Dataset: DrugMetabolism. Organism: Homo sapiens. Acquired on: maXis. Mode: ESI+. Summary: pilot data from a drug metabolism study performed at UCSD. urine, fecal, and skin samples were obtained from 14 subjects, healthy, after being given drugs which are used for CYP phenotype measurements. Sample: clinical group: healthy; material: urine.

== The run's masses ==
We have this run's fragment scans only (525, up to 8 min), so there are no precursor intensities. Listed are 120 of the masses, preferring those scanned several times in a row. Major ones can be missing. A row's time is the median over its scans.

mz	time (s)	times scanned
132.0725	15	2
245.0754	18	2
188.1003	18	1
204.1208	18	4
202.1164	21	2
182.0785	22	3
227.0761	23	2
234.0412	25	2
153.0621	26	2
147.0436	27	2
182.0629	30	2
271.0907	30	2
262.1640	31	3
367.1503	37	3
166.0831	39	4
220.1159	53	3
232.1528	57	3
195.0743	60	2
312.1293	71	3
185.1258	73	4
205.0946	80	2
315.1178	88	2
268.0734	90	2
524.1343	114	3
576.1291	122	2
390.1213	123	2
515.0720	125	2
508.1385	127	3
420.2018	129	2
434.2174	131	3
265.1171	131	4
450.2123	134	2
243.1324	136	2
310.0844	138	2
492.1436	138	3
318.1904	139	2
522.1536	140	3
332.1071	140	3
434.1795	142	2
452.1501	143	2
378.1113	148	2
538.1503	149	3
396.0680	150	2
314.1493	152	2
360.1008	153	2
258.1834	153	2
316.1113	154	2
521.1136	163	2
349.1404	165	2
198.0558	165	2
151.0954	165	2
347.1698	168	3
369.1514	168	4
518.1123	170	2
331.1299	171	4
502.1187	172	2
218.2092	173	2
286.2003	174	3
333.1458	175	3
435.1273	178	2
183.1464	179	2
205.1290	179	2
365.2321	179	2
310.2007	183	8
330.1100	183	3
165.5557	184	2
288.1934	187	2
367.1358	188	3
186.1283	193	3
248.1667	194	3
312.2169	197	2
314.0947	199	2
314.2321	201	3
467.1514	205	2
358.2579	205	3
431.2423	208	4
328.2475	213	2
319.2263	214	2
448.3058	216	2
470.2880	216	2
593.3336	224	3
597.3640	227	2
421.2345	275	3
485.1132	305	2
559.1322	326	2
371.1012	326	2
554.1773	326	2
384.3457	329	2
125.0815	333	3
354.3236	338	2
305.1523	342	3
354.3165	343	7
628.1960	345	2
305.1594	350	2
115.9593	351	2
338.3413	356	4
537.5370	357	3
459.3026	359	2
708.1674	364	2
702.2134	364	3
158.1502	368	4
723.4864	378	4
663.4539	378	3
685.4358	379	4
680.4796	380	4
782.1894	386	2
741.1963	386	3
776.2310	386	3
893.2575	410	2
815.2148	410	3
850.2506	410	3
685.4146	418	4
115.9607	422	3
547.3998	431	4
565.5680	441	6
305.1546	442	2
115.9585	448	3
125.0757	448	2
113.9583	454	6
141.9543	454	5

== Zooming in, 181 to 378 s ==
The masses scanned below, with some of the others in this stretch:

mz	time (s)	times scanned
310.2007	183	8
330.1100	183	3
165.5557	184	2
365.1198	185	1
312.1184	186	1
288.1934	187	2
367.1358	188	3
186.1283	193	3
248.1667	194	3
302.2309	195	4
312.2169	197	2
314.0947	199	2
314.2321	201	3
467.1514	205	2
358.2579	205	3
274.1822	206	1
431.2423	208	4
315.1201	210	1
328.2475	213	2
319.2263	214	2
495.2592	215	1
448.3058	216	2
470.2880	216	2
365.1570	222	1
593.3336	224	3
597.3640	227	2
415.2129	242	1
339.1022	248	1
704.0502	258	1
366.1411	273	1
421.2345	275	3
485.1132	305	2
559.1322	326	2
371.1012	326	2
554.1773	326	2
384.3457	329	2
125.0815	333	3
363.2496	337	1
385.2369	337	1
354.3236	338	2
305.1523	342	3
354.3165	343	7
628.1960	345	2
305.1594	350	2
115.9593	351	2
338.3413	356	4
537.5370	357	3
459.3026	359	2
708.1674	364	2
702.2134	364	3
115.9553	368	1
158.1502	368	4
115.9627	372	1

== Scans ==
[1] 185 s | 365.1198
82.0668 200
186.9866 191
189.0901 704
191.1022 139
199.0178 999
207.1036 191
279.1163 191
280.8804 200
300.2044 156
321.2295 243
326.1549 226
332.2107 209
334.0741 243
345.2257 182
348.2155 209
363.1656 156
Mass differences fit CH5N to 334.0741, C3H2O3 to 279.1163.

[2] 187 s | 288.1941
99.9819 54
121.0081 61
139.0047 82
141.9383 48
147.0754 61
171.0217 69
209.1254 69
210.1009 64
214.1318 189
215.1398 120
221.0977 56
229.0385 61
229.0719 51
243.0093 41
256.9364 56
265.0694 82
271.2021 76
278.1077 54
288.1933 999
Best ion formula, uncertain: C18H26NO2+. A better scan would help confirm this.

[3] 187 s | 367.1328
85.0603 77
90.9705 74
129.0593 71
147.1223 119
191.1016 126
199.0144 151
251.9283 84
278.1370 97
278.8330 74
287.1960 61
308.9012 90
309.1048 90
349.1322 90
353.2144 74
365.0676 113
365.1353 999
Mass differences fit C6H8O6 to 191.1016. Low-mass fragments fit 147.1223 C5H15N4O+.

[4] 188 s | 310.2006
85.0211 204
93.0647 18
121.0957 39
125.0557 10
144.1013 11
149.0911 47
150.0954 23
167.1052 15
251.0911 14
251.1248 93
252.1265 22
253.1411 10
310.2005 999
Mass differences fit C3H9N to 251.1248. The ion is C17H28NO4+.

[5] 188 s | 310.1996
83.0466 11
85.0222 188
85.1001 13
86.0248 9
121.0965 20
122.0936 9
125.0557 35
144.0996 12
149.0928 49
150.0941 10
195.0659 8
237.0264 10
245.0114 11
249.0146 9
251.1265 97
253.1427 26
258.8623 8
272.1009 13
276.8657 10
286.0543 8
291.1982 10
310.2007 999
Mass differences fit C3H9N to 251.1265. The ion is C17H28NO4+.

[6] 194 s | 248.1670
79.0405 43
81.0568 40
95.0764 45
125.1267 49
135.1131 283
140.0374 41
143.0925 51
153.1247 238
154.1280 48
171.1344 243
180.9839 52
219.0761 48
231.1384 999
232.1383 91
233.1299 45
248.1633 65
Mass differences fit NH3 to 231.1384. Best ion formula, uncertain: C12H26NO2S+. This ion alone may not settle the call.

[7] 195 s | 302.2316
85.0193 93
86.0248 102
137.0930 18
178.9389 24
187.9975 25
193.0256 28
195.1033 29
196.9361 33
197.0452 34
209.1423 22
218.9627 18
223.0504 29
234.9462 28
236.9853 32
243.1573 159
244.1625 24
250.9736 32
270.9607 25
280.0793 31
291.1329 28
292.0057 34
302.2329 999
Mass differences fit C3H9N to 243.1573. The ion is C16H32NO4+. A better scan would help confirm this.

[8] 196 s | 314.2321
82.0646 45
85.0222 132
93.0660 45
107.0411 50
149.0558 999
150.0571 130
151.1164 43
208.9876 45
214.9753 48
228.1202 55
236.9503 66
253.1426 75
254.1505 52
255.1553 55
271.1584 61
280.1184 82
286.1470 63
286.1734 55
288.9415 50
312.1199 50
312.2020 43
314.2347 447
The ion is C17H32NO4+. A better scan would help confirm this. Much of the strong signal is not assigned to this ion.

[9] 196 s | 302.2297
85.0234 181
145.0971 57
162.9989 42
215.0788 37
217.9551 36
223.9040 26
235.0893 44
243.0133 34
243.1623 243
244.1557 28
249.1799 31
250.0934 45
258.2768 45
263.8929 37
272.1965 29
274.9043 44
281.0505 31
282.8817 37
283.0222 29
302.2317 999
The ion is C16H32NO4+. A better scan would help confirm this.

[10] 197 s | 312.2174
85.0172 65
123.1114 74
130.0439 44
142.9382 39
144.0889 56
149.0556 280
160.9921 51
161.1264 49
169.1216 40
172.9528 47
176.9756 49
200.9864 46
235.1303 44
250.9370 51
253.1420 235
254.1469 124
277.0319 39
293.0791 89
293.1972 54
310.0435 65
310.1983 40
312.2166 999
Mass differences fit C3H9N to 253.1420. Best ion formula, uncertain: C17H30NO4+. A better scan would help confirm this.

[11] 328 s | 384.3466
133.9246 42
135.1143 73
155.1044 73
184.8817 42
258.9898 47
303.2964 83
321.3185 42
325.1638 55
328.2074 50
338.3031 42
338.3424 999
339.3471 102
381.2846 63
Mass differences fit CH2O2 to 338.3424. Likely formula C23H45NO3 ([M+H]+, ion C23H46NO3+). A better scan would help confirm this.
Structure candidates for C23H45NO3 [M+H]+, most likely first:
- 2-amino-8-oxotricosanoic acid, CCCCCCCCCCCCCCCC(=O)CCCCCC(N)C(=O)O 11%
- not listed 89%

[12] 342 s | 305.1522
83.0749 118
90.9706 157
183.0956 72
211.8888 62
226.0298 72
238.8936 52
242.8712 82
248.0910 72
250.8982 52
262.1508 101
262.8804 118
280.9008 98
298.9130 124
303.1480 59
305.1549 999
Best ion formula, uncertain: C16H22ClN4+. A better scan would help confirm this.

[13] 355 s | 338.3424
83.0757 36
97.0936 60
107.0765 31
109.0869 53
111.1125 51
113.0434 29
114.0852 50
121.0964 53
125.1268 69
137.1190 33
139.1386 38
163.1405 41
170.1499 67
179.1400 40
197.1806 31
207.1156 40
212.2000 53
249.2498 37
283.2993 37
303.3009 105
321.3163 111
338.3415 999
Mass differences fit NH3 to 321.3163. Best ion formula, uncertain: C22H44NO+.

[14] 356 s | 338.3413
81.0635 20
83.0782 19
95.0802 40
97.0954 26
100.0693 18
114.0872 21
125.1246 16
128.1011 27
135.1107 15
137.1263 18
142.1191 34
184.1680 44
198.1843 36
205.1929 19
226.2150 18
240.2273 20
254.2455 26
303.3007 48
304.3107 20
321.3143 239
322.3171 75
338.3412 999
Mass differences fit NH3 to 321.3143, H2O + NH3 to 303.3007. Tentatively the lipid FA 22:1 amide (C22H43NO, [M+H]+).

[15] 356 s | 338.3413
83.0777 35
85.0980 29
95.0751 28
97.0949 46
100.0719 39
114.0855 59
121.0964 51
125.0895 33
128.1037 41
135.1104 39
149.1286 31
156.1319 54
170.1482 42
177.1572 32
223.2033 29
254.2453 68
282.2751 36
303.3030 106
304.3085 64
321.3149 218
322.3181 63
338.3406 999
Mass differences fit NH3 to 321.3149, H2O + NH3 to 303.3030. Peaks explained: 321.3149 C22H41O+, 303.3030 C22H39+. Likely the lipid FA 22:1 amide (C22H43NO, [M+H]+).

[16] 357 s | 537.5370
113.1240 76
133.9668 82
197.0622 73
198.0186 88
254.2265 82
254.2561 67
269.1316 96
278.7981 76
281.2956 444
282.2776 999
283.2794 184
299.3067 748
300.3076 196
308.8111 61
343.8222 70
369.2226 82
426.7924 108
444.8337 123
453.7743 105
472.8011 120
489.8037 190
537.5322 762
[M+H]+ of C34H68N2O2; a weak lead is N-[2-(hexadecanoylamino)ethyl]hexadecanamide, CCCCCCCCCCCCCCCC(=O)NCCNC(=O)CCCCCCCCCCCCCCC or something close to it. Likely class: Fatty Acyls. A better scan would help confirm this.

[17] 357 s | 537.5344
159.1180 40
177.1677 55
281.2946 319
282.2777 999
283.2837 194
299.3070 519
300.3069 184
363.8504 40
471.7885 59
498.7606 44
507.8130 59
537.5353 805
[M+H]+ of C34H68N2O2; a weak lead is N-[2-(hexadecanoylamino)ethyl]hexadecanamide, CCCCCCCCCCCCCCCC(=O)NCCNC(=O)CCCCCCCCCCCCCCC or something close to it. Likely class: Fatty Acyls. A better scan would help confirm this.

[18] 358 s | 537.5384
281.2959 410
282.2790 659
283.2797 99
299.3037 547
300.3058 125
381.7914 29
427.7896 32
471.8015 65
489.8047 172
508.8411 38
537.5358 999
Best ion formula, uncertain: C34H69N2O2+. A better scan would help confirm this.
Structure candidates for C34H68N2O2 [M+H]+, most likely first:
- N-[2-(hexadecanoylamino)ethyl]hexadecanamide, CCCCCCCCCCCCCCCC(=O)NCCNC(=O)CCCCCCCCCCCCCCC 16%
- 2-hexyl-N-[2-(2-hexyldecanoylamino)ethyl]decanamide, CCCCCCCCC(CCCCCC)C(=O)NCCNC(=O)C(CCCCCC)CCCCCCCC 3%
- not listed 81%

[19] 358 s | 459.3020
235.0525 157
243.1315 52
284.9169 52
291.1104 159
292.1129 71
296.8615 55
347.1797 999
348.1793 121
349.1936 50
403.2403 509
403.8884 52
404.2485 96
Mass differences fit C4H8 to 403.2403. The ion is C28H44O3P+. A better scan would help confirm this.

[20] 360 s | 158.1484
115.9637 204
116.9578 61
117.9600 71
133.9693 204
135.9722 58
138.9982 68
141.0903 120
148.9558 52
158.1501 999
Likely inorganic or metal-containing ion. A better scan would help confirm this.

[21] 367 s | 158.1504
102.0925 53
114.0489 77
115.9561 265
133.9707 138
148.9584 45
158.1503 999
Likely inorganic or metal-containing ion. A better scan would help confirm this.

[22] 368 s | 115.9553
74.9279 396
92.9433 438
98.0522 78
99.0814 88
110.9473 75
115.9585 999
Likely inorganic or metal-containing ion. A better scan would help confirm this.

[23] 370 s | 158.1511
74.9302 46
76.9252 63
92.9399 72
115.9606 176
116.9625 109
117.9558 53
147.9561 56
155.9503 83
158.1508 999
Likely inorganic or metal-containing ion. A better scan would help confirm this.

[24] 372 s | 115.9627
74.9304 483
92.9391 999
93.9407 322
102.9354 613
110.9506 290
Likely inorganic or metal-containing ion. A better scan would help confirm this.

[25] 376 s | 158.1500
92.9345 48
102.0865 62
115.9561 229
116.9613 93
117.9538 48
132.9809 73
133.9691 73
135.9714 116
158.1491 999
Likely inorganic or metal-containing ion. A better scan would help confirm this.

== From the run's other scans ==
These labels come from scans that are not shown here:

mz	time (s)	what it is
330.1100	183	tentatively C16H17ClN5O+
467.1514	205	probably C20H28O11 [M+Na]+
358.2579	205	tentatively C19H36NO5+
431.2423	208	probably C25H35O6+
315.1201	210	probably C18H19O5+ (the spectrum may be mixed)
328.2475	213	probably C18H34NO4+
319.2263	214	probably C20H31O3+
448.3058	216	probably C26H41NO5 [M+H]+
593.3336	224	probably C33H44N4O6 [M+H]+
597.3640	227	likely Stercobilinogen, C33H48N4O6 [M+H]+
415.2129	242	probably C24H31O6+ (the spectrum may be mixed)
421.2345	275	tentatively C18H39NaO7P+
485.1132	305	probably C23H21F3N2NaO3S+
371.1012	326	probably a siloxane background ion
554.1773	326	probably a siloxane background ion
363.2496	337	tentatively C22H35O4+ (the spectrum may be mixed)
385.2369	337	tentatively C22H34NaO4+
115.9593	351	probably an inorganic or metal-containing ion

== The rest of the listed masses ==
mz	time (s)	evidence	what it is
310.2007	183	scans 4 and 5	probably C17H28NO4+
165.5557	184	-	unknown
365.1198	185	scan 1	unknown
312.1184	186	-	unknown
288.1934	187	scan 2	tentatively C18H26NO2+
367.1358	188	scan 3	unknown
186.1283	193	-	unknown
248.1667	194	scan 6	tentatively C12H26NO2S+
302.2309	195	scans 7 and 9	probably C16H32NO4+
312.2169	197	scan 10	tentatively C17H30NO4+
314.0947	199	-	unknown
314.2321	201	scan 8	probably C17H32NO4+ (the spectrum may be mixed)
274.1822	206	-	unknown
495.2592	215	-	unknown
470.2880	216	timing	probably [M+Na]+ of the molecule that gives 448.3058 (C26H41NO5)
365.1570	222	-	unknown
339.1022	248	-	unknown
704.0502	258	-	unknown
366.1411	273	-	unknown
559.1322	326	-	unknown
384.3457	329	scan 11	probably C23H45NO3 [M+H]+
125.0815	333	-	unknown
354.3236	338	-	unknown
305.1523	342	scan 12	tentatively C16H22ClN4+
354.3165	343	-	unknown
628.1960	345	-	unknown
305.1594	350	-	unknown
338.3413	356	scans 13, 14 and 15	likely FA 22:1 amide, C22H43NO [M+H]+, usually a lab contaminant
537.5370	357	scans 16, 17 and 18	tentatively N-[2-(hexadecanoylamino)ethyl]hexadecanamide or an isomer, C34H68N2O2 [M+H]+, usually a lab contaminant
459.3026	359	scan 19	probably C28H44O3P+
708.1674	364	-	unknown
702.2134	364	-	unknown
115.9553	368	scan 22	probably an inorganic or metal-containing ion
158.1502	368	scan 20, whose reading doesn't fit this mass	unknown
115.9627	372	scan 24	probably an inorganic or metal-containing ion

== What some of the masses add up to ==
- At 216 s, 2 masses probably come from one molecule, C26H41NO5: 448.3058 [M+H]+ and 470.2880 [M+Na]+.